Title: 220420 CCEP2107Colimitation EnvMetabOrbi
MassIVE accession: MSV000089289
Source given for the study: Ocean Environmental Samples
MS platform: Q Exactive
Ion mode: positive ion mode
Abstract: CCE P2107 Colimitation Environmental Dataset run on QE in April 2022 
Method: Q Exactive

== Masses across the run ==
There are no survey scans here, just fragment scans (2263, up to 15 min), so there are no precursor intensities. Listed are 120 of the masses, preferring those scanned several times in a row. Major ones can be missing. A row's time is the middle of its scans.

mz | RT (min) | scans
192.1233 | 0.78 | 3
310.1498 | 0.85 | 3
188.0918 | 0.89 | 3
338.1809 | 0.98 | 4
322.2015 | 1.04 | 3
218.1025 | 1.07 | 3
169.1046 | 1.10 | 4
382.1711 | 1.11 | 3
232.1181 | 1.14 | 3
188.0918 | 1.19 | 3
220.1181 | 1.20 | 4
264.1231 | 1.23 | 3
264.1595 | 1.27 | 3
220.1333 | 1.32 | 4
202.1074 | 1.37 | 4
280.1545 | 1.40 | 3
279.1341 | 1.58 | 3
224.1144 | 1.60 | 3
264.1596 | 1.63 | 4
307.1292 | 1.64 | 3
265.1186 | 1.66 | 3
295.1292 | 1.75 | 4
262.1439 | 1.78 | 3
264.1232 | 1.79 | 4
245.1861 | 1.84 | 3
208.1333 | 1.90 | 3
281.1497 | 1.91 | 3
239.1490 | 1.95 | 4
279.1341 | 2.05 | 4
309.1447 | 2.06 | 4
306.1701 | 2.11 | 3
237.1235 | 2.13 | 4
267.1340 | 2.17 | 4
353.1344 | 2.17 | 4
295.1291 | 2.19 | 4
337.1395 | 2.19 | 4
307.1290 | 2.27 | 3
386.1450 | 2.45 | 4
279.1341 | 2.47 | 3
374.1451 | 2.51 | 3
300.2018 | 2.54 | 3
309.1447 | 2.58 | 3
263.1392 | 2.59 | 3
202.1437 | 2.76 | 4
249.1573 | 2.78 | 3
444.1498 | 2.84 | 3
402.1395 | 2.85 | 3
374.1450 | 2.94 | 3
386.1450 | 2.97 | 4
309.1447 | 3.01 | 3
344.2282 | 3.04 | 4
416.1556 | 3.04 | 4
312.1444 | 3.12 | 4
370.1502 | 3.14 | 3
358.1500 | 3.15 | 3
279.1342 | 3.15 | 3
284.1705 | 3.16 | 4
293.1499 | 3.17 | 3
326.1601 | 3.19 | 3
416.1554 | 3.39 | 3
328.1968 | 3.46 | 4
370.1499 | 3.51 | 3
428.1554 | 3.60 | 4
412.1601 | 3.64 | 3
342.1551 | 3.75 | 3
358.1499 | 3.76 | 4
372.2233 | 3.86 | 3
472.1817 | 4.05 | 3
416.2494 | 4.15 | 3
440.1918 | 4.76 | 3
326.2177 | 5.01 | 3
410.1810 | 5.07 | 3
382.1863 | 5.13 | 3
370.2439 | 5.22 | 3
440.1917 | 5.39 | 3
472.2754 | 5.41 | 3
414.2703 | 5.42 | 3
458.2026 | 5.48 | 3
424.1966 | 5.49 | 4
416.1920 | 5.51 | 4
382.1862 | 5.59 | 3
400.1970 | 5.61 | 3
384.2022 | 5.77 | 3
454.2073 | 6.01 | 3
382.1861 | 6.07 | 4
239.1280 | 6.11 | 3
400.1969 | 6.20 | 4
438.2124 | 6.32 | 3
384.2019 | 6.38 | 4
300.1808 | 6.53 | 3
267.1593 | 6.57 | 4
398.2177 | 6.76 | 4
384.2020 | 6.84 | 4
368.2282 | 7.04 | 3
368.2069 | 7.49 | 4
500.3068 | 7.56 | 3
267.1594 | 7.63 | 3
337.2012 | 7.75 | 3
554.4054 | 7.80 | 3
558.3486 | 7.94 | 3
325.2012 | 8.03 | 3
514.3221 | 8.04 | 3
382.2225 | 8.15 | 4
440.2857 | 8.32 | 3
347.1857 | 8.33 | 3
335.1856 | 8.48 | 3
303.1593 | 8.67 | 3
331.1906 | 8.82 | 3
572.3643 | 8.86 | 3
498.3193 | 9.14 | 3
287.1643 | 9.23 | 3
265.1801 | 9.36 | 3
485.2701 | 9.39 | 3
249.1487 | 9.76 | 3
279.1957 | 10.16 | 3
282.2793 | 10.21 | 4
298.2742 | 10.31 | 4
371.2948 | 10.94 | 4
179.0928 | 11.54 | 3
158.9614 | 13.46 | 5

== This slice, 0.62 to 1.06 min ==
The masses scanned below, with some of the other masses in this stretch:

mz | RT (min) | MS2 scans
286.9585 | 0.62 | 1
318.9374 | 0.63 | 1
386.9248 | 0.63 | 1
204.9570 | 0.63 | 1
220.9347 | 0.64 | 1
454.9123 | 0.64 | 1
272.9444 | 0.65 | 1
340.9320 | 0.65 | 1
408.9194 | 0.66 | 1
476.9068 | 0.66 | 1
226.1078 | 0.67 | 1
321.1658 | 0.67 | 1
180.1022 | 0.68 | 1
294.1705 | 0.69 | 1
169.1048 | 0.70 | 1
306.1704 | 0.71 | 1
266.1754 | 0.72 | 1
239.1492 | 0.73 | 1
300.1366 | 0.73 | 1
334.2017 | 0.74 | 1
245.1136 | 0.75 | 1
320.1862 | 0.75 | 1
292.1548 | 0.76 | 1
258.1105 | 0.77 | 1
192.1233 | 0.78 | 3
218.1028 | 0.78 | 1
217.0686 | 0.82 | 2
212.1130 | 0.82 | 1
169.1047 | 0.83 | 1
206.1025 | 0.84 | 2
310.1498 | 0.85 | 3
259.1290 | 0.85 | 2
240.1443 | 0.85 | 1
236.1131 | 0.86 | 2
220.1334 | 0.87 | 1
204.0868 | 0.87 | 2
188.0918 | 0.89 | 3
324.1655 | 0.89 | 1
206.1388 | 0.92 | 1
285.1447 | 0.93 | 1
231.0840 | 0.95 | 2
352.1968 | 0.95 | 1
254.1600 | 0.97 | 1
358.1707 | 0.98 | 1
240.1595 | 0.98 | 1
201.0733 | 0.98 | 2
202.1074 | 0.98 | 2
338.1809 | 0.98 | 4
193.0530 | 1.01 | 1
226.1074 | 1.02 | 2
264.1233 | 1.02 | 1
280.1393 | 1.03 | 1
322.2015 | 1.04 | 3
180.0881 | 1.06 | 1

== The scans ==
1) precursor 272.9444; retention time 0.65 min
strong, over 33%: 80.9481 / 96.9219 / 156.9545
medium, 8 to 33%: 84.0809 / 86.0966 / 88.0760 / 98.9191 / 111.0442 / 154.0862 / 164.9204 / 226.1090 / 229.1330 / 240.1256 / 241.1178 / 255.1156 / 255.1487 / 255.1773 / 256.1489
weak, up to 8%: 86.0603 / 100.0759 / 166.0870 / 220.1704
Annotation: Reads as inorganic or metal-containing ion. This scan alone may not settle the call. Estimated probability 0.78.

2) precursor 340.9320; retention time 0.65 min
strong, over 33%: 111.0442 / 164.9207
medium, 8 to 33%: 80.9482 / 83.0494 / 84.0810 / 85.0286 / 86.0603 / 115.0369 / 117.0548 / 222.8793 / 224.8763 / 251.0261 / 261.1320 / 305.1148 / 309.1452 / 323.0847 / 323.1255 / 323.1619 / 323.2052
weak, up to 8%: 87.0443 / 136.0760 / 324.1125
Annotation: Reads as inorganic or metal-containing ion. This scan alone may not settle the call. Estimated probability 0.78.

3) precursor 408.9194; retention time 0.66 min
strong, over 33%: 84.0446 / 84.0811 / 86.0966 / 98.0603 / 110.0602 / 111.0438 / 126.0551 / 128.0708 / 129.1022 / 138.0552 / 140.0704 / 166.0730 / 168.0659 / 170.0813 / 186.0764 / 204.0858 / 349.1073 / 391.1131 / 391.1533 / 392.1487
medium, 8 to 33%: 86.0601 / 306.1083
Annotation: Reads as inorganic or metal-containing ion. This scan alone may not settle the call. Estimated probability 0.78.

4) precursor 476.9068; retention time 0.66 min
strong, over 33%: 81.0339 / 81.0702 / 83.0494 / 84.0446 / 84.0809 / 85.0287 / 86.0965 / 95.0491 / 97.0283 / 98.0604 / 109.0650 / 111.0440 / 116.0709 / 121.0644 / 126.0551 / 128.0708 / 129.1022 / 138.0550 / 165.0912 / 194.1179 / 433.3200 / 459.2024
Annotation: Reads as inorganic or metal-containing ion. This scan alone may not settle the call. Estimated probability 0.78.

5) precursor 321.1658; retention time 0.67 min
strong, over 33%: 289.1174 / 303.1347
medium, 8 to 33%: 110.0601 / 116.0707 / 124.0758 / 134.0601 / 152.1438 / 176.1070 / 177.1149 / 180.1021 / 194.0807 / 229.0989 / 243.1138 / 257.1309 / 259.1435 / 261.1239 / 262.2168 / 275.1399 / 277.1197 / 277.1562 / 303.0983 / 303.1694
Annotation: Composition C13H25N2O7+; not identified further. This scan alone may not settle the call.

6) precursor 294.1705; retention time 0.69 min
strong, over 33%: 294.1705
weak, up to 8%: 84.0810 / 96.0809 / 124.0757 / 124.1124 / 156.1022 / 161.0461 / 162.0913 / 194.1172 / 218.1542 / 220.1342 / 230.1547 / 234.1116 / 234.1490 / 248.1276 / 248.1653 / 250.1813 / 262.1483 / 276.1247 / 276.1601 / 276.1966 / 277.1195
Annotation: Tentative composition C16H24NO4+. This scan alone may not settle the call. Estimated probability 0.80.
Fragment ions: 294.1705 precursor | 276.1601 C16H22NO3+ (loss of H2O) | 250.1813 C15H24NO2+ (loss of CO2) | 248.1653 C15H22NO2+ (loss of CH2O2) | 248.1276 C14H18NO3+ (loss of C2H6O) | 234.1490 C14H20NO2+ (loss of C2H4O2) | 230.1547 C15H20NO+ (loss of CH2O2 + H2O) | 220.1342 C13H18NO2+ (loss of C3H6O2) | 218.1542 C14H20NO+ (loss of C2H4O3) | 194.1172 C11H16NO2+ | 162.0913 C10H12NO+ | 156.1022 C8H14NO2+ | 124.1124 C8H14N+ | 124.0757 C7H10NO+ | 96.0809 C6H10N+ | 84.0810 C5H10N+

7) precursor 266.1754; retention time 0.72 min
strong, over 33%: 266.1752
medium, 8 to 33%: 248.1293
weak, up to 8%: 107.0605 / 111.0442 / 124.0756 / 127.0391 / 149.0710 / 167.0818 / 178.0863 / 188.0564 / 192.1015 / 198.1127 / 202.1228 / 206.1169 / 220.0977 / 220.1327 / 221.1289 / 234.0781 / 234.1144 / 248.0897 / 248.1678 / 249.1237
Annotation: Tentative composition C15H24NO3+.

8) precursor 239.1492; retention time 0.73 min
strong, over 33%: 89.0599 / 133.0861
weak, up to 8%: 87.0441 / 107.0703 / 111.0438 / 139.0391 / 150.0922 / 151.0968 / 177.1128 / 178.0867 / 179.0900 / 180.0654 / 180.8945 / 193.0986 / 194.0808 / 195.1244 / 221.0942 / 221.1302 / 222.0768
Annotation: Likely pentaethylene glycol, OCCOCCOCCOCCOCCO (C10H22O6, [M+H]+). Estimated probability 0.84. Likely class: Organooxygen compounds.
Fragment ions: 177.1128 C8H17O4+ (piece *CCOCCOCCOCCO) | 133.0861 C6H13O3+ (piece *CCOCCOCCO) | 89.0599 C4H9O2+ (piece *CCOCCO)
Possible structures for C10H22O6 [M+H]+ (probability): 0.84 pentaethylene glycol, OCCOCCOCCOCCOCCO | 0.16 not listed

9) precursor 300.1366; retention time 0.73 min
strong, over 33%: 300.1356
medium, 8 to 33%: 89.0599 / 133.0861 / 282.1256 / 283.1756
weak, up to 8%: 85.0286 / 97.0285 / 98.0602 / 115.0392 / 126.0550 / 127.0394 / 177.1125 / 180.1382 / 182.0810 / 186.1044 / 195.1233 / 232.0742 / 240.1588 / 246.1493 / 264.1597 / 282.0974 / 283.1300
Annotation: Losses from the precursor: H2O to 282.1256, HCl to 264.1597, C5H8 to 232.0742. Small ions: 133.0861 C6H13O3+, 115.0392 C5H7O3+, 97.0285 C5H5O2+, 89.0599 C4H9O2+, 85.0286 C4H5O2+. Often a marker: 133.0861 (polyethylene glycol unit), 89.0599 (polyethylene glycol unit); isomers are possible.

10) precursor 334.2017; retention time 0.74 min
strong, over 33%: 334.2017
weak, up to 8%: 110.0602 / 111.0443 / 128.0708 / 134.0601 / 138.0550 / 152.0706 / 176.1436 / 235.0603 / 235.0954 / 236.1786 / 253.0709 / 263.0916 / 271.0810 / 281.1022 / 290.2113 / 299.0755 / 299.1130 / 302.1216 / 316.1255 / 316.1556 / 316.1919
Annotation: Tentative composition C19H28NO4+. Estimated probability 0.76.
Fragment ions: 334.2017 precursor | 316.1919 C19H26NO3+ (loss of H2O) | 290.2113 C18H28NO2+ (loss of CO2) | 176.1436 C12H18N+ | 152.0706 C8H10NO2+ | 138.0550 C7H8NO2+ | 134.0601 C8H8NO+ | 128.0708 C6H10NO2+ | 111.0443 C6H7O2+ | 110.0602 C6H8NO+

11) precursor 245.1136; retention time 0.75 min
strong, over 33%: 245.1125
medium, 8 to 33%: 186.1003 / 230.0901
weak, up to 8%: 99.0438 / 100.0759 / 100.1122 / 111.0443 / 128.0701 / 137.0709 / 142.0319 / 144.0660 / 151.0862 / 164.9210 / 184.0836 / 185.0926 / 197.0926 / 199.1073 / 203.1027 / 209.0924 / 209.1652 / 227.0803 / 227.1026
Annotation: Likely Palythine, COC1=C(NCC(=O)O)CC(O)(CO)CC1=N (C10H16N2O5, [M+H]+). Estimated probability 0.75. Likely class: Carboxylic acids and derivatives.
Fragment ions: 245.1125 precursor | 230.0901 C9H14N2O5+• | 227.1026 C10H15N2O4+ (loss of H2O) | 209.0924 C10H13N2O3+ (loss of 2 H2O) | 203.1027 C8H15N2O4+ (loss of C2H2O) | 199.1073 C9H15N2O3+ (loss of CH2O2) | 197.0926 C9H13N2O3+ (loss of CH4O2) | 185.0926 C8H13N2O3+ (piece *NC1=C(OC)C(=N)CC(O)(CO)C1) | 151.0862 C8H11N2O+ (loss of C2H6O4) | 144.0660 C6H10NO3+ | 137.0709 C7H9N2O+ | 128.0701 C6H10NO2+ | 111.0443 C6H7O2+ | 100.1122 C6H14N+ | 100.0759 C5H10NO+ | 99.0438 C5H7O2+
Possible structures for C10H16N2O5 [M+H]+ (probability): 0.75 Palythine, COC1=C(NCC(=O)O)CC(O)(CO)CC1=N | 0.25 not listed

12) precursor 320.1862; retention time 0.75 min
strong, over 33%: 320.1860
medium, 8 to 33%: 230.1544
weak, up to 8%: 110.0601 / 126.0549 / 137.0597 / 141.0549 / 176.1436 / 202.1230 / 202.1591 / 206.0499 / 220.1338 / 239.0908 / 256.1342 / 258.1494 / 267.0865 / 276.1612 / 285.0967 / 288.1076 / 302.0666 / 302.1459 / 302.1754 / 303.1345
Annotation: Tentative composition C18H26NO4+. Estimated probability 0.85.
Fragment ions: 320.1860 precursor | 302.1754 C18H24NO3+ (loss of H2O) | 258.1494 C16H20NO2+ (loss of C2H6O2) | 256.1342 C16H18NO2+ | 230.1544 C15H20NO+ (loss of C3H6O3) | 220.1338 C13H18NO2+ | 202.1591 C14H20N+ | 202.1230 C13H16NO+ | 176.1436 C12H18N+ | 141.0549 C7H9O3+ | 137.0597 C8H9O2+ | 126.0549 C6H8NO2+ | 110.0601 C6H8NO+

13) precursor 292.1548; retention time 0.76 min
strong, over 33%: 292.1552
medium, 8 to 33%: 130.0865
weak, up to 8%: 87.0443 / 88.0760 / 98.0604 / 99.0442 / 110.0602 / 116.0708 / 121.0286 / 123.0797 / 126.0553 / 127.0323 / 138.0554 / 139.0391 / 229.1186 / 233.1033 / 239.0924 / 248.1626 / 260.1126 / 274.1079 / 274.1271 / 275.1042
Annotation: Tentative composition C16H22NO4+. Estimated probability 0.59.
Fragment ions: 292.1552 precursor | 139.0391 C7H7O3+ | 138.0554 C7H8NO2+ | 130.0865 C6H12NO2+ | 126.0553 C6H8NO2+ | 123.0797 C8H11O+ | 121.0286 C7H5O2+ | 116.0708 C5H10NO2+ | 110.0602 C6H8NO+ | 99.0442 C5H7O2+ | 98.0604 C5H8NO+ | 88.0760 C4H10NO+ | 87.0443 C4H7O2+

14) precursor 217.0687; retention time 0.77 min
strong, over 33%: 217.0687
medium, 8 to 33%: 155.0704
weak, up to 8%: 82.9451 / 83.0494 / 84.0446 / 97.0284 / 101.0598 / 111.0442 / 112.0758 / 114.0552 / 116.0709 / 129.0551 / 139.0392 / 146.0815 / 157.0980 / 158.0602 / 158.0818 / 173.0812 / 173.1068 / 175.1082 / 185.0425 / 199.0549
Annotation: Losses from the precursor: CH4O to 185.0425. Small ions: 114.0552 C5H8NO2+, 112.0758 C6H10NO+, 101.0598 C5H9O2+, 97.0284 C5H5O2+, 84.0446 C4H6NO+. Often a marker: 84.0446 (glutamate or glutamine fragment); isomers are possible.

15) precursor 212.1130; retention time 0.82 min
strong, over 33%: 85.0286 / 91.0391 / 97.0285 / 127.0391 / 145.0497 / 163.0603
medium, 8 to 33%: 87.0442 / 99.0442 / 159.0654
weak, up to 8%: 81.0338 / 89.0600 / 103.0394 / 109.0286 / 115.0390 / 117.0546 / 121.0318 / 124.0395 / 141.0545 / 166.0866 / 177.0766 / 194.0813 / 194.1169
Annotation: Tentatively Methyl beta-galactoside, COC1OC(CO)C(O)C(O)C1O or a related isomer (C7H14O6, [M+NH4]+). Estimated probability 0.50. Likely class: Organooxygen compounds.
Fragment ions: 177.0766 C7H13O5+ (loss of H2O + NH3) | 163.0603 C6H11O5+ | 159.0654 C7H11O4+ (loss of 2 H2O + NH3) | 145.0497 C6H9O4+ | 141.0545 C7H9O3+ | 127.0391 C6H7O3+ | 109.0286 C6H5O2+ | 99.0442 C5H7O2+ | 97.0285 C5H5O2+ | 91.0391 C3H7O3+ | 89.0600 C4H9O2+ | 87.0442 C4H7O2+ | 85.0286 C4H5O2+

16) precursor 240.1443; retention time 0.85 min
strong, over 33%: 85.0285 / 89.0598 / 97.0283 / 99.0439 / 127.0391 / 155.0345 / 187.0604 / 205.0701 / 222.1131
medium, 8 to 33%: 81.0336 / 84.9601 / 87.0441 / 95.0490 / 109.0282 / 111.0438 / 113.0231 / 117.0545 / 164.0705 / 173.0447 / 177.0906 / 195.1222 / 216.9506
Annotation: Tentative composition C9H22NO6+. This spectrum alone may not be enough to confirm it. Estimated probability 0.80.
Fragment ions: 195.1222 C8H19O5+ (loss of CH3NO) | 127.0391 C6H7O3+ | 117.0545 C5H9O3+ | 113.0231 C5H5O3+ | 111.0438 C6H7O2+ | 109.0282 C6H5O2+ | 99.0439 C5H7O2+ | 97.0283 C5H5O2+ | 95.0490 C6H7O+ | 89.0598 C4H9O2+ | 87.0441 C4H7O2+ | 85.0285 C4H5O2+ | 81.0336 C5H5O+

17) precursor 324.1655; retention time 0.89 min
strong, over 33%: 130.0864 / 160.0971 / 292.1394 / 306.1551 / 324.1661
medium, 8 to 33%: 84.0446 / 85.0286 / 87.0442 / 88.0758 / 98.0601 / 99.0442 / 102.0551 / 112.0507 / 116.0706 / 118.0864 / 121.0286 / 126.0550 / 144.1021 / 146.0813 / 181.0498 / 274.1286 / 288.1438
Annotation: Composition C13H26NO8+; not identified further. This scan alone may not settle the call. Estimated probability 0.97.
Fragment ions: 324.1661 precursor | 306.1551 C13H24NO7+ (loss of H2O) | 292.1394 C12H22NO7+ (loss of CH4O) | 288.1438 C13H22NO6+ (loss of 2 H2O) | 274.1286 C12H20NO6+ | 160.0971 C7H14NO3+ | 146.0813 C6H12NO3+ | 144.1021 C7H14NO2+ | 130.0864 C6H12NO2+ | 126.0550 C6H8NO2+ | 121.0286 C7H5O2+ | 118.0864 C5H12NO2+ | 116.0706 C5H10NO2+ | 102.0551 C4H8NO2+ | 99.0442 C5H7O2+ | 98.0601 C5H8NO+ | 88.0758 C4H10NO+ | 87.0442 C4H7O2+ | 85.0286 C4H5O2+ | 84.0446 C4H6NO+

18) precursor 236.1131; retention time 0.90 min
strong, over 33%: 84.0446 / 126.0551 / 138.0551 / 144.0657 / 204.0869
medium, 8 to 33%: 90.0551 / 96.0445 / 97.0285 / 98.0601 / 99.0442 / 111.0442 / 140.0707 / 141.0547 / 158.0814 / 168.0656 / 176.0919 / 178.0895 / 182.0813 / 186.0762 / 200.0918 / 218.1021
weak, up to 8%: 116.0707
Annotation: Likely Methyl 2-acetamido-2-deoxy-glucopyranoside, COC1OC(CO)C(O)C(O)C1NC(C)=O or a close isomer (C9H17NO6, [M+H]+). Estimated probability 0.77. Likely class: Organooxygen compounds.
Fragment ions: 218.1021 C9H16NO5+ (loss of H2O) | 204.0869 C8H14NO5+ (loss of CH4O) | 200.0918 C9H14NO4+ (loss of 2 H2O) | 186.0762 C8H12NO4+ | 182.0813 C9H12NO3+ (loss of 3 H2O) | 176.0919 C7H14NO4+ (loss of C2H4O2) | 168.0656 C8H10NO3+ | 158.0814 C7H12NO3+ (loss of C2H6O3) | 144.0657 C6H10NO3+ (loss of C3H8O3) | 141.0547 C7H9O3+ | 140.0707 C7H10NO2+ | 138.0551 C7H8NO2+ | 126.0551 C6H8NO2+ | 116.0707 C5H10NO2+ | 111.0442 C6H7O2+ | 99.0442 C5H7O2+ | 98.0601 C5H8NO+ | 97.0285 C5H5O2+ | 96.0445 C5H6NO+ | 90.0551 C3H8NO2+ | 84.0446 C4H6NO+

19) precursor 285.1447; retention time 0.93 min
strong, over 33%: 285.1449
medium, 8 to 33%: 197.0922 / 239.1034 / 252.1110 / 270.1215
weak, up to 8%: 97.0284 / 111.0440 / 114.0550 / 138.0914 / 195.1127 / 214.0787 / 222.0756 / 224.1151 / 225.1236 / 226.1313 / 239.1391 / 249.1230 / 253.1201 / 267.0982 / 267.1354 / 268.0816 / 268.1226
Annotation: Likely Palythene, CC=CNC1=C(OC)C(=NCC(=O)O)CC(O)(CO)C1 (C13H20N2O5, [M+H]+). Estimated probability 0.73. Likely class: Carboxylic acids and derivatives.
Fragment ions: 285.1449 precursor | 270.1215 C12H18N2O5+• | 252.1110 C12H16N2O4+• | 249.1230 C13H17N2O3+ (loss of 2 H2O) | 239.1391 C12H19N2O3+ (loss of CH2O2) | 239.1034 C11H15N2O4+ (loss of C2H6O) | 226.1313 C11H18N2O3+• | 225.1236 C11H17N2O3+ (piece *N=C1CC(O)(CO)CC(NC=CC)=C1OC) | 224.1151 C11H16N2O3+• | 222.0756 C11H12NO4+ | 197.0922 C9H13N2O3+ (loss of C4H8O2) | 195.1127 C10H15N2O2+ (loss of C3H6O3) | 138.0914 C8H12NO+ | 114.0550 C5H8NO2+ | 111.0440 C6H7O2+ | 97.0284 C5H5O2+
Possible structures for C13H20N2O5 [M+H]+ (probability): 0.73 Palythene, CC=CNC1=C(OC)C(=NCC(=O)O)CC(O)(CO)C1 | 0.27 not listed

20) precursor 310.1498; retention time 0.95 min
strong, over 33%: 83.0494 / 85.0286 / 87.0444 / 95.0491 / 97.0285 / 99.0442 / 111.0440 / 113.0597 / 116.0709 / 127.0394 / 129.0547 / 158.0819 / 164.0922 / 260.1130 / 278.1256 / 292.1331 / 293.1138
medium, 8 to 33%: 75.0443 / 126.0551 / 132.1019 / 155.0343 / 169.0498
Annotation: Likely formula C12H23NO8 ([M+H]+, ion C12H24NO8+). This scan alone may not settle the call. Estimated probability 0.91.
Fragment ions: 260.1130 C11H18NO6+ | 169.0498 C8H9O4+ | 164.0922 C6H14NO4+ | 158.0819 C7H12NO3+ | 155.0343 C7H7O4+ | 132.1019 C6H14NO2+ | 129.0547 C6H9O3+ | 127.0394 C6H7O3+ | 126.0551 C6H8NO2+ | 116.0709 C5H10NO2+ | 113.0597 C6H9O2+ | 111.0440 C6H7O2+ | 99.0442 C5H7O2+ | 97.0285 C5H5O2+ | 95.0491 C6H7O+ | 87.0444 C4H7O2+ | 85.0286 C4H5O2+ | 83.0494 C5H7O+ | 75.0443 C3H7O2+

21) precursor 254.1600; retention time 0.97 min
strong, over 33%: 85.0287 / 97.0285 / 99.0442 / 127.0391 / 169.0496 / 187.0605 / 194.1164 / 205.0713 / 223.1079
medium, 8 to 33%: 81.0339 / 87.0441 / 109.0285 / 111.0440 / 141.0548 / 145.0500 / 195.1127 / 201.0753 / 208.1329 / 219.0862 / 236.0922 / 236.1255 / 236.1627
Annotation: Tentative composition C10H24NO6+. This spectrum alone may not be enough to confirm it. Estimated probability 0.76.
Fragment ions: 141.0548 C7H9O3+ | 127.0391 C6H7O3+ | 111.0440 C6H7O2+ | 109.0285 C6H5O2+ | 99.0442 C5H7O2+ | 97.0285 C5H5O2+ | 87.0441 C4H7O2+ | 85.0287 C4H5O2+ | 81.0339 C5H5O+
Possible structures for C10H20O6 [M+NH4]+ (probability): 0.18 O=CCOCCOCCOCCOCCO | 0.06 OCCOCCOCCOCC1OCCO1 (in silico) | 0.76 not listed

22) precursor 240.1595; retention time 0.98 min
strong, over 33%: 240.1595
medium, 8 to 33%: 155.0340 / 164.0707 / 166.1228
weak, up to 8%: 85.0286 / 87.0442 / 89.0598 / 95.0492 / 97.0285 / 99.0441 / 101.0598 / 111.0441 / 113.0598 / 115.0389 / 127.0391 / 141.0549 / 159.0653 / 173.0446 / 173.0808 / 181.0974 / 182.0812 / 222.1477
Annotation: Small ions: 166.1228 C10H16NO+, 141.0549 C7H9O3+, 127.0391 C6H7O3+, 115.0389 C5H7O3+, 113.0598 C6H9O2+, 111.0441 C6H7O2+, 101.0598 C5H9O2+, 99.0441 C5H7O2+, 97.0285 C5H5O2+, 95.0492 C6H7O+, 89.0598 C4H9O2+, 87.0442 C4H7O2+, 85.0286 C4H5O2+. Often a marker: 89.0598 (polyethylene glycol unit); isomers are possible.

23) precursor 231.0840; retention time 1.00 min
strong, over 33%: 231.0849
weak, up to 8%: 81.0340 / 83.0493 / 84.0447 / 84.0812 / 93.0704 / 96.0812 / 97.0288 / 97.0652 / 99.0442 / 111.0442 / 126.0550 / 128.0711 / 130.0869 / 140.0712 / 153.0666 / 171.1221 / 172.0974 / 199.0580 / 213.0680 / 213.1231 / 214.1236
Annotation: Losses from the precursor: CH4O to 199.0580. Small ions: 140.0712 C7H10NO2+, 128.0711 C6H10NO2+, 126.0550 C6H8NO2+, 96.0812 C6H10N+, 93.0704 C7H9+, 84.0812 C5H10N+, 84.0447 C4H6NO+, 81.0340 C5H5O+. Often a marker: 84.0812 (lysine or pipecolate immonium), 84.0447 (glutamate or glutamine fragment); isomers are possible.

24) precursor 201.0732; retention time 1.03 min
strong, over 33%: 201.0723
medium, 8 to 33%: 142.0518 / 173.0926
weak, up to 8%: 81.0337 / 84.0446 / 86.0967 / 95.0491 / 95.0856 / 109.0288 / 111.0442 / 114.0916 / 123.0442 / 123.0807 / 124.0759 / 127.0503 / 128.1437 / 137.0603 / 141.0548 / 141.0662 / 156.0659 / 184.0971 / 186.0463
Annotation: Small ions: 156.0659 C7H10NO3+, 141.0662 C6H9N2O2+, 127.0503 C5H7N2O2+, 124.0759 C7H10NO+, 84.0446 C4H6NO+. Often a marker: 84.0446 (glutamate or glutamine fragment); isomers are possible.

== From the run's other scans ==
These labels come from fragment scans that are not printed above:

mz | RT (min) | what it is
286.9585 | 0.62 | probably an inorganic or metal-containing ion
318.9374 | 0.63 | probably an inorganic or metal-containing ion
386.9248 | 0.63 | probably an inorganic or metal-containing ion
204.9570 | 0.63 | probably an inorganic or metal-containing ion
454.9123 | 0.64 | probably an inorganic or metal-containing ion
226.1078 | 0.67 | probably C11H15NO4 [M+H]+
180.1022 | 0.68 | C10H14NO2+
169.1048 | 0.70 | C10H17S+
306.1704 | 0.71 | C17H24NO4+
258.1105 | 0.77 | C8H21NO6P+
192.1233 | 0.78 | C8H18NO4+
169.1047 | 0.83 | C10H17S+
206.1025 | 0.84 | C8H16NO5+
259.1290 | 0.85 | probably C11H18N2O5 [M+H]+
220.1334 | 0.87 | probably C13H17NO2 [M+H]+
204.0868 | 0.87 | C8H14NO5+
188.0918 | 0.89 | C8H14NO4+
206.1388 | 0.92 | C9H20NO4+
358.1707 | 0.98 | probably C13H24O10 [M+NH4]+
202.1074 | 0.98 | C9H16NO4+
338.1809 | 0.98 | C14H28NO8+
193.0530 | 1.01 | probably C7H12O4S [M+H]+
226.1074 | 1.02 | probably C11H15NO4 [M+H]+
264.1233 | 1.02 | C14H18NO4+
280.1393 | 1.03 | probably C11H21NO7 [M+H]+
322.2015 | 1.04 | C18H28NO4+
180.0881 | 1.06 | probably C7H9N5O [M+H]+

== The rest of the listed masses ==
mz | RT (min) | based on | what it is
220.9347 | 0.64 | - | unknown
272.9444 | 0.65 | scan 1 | probably an inorganic or metal-containing ion
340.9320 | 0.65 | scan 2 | probably an inorganic or metal-containing ion
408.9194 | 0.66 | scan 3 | probably an inorganic or metal-containing ion
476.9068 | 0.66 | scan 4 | probably an inorganic or metal-containing ion
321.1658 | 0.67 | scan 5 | probably C13H25N2O7+
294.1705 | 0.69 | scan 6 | tentatively C16H24NO4+
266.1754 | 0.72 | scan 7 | tentatively C15H24NO3+
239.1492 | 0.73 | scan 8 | likely pentaethylene glycol, C10H22O6 [M+H]+, usually a lab contaminant
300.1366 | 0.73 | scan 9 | unknown
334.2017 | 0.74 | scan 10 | tentatively C19H28NO4+
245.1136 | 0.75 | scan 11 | likely Palythine, C10H16N2O5 [M+H]+
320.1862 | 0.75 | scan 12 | tentatively C18H26NO4+
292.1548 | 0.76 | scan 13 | tentatively C16H22NO4+
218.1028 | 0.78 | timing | probably [M+H-H2O]+ of the molecule that gives 236.1131 (likely Methyl 2-acetamido-2-deoxy-glucopyranoside or an isomer)
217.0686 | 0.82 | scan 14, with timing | probably [M+Na]+ of the molecule that gives 212.1130 (tentatively Methyl beta-galactoside or an isomer)
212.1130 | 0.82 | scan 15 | tentatively Methyl beta-galactoside or an isomer, C7H14O6 [M+NH4]+
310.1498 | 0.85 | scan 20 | probably C12H23NO8 [M+H]+
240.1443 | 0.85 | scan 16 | tentatively C9H22NO6+
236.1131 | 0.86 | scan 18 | likely Methyl 2-acetamido-2-deoxy-glucopyranoside or an isomer, C9H17NO6 [M+H]+
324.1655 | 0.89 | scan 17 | probably C13H26NO8+
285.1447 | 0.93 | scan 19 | likely Palythene, C13H20N2O5 [M+H]+
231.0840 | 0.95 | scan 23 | unknown
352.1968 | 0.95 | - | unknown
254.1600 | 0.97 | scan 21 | tentatively C10H24NO6+
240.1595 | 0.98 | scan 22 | unknown
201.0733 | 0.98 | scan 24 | unknown

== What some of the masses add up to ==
- At 0.82 min, 2 masses probably come from one molecule, tentatively Methyl beta-galactoside or an isomer (C7H14O6): 212.1130 [M+NH4]+ and 217.0686 [M+Na]+.
- At 0.86 min, 2 masses probably come from one molecule, likely Methyl 2-acetamido-2-deoxy-glucopyranoside or an isomer (C9H17NO6): 236.1131 [M+H]+ and 218.1028 [M+H-H2O]+.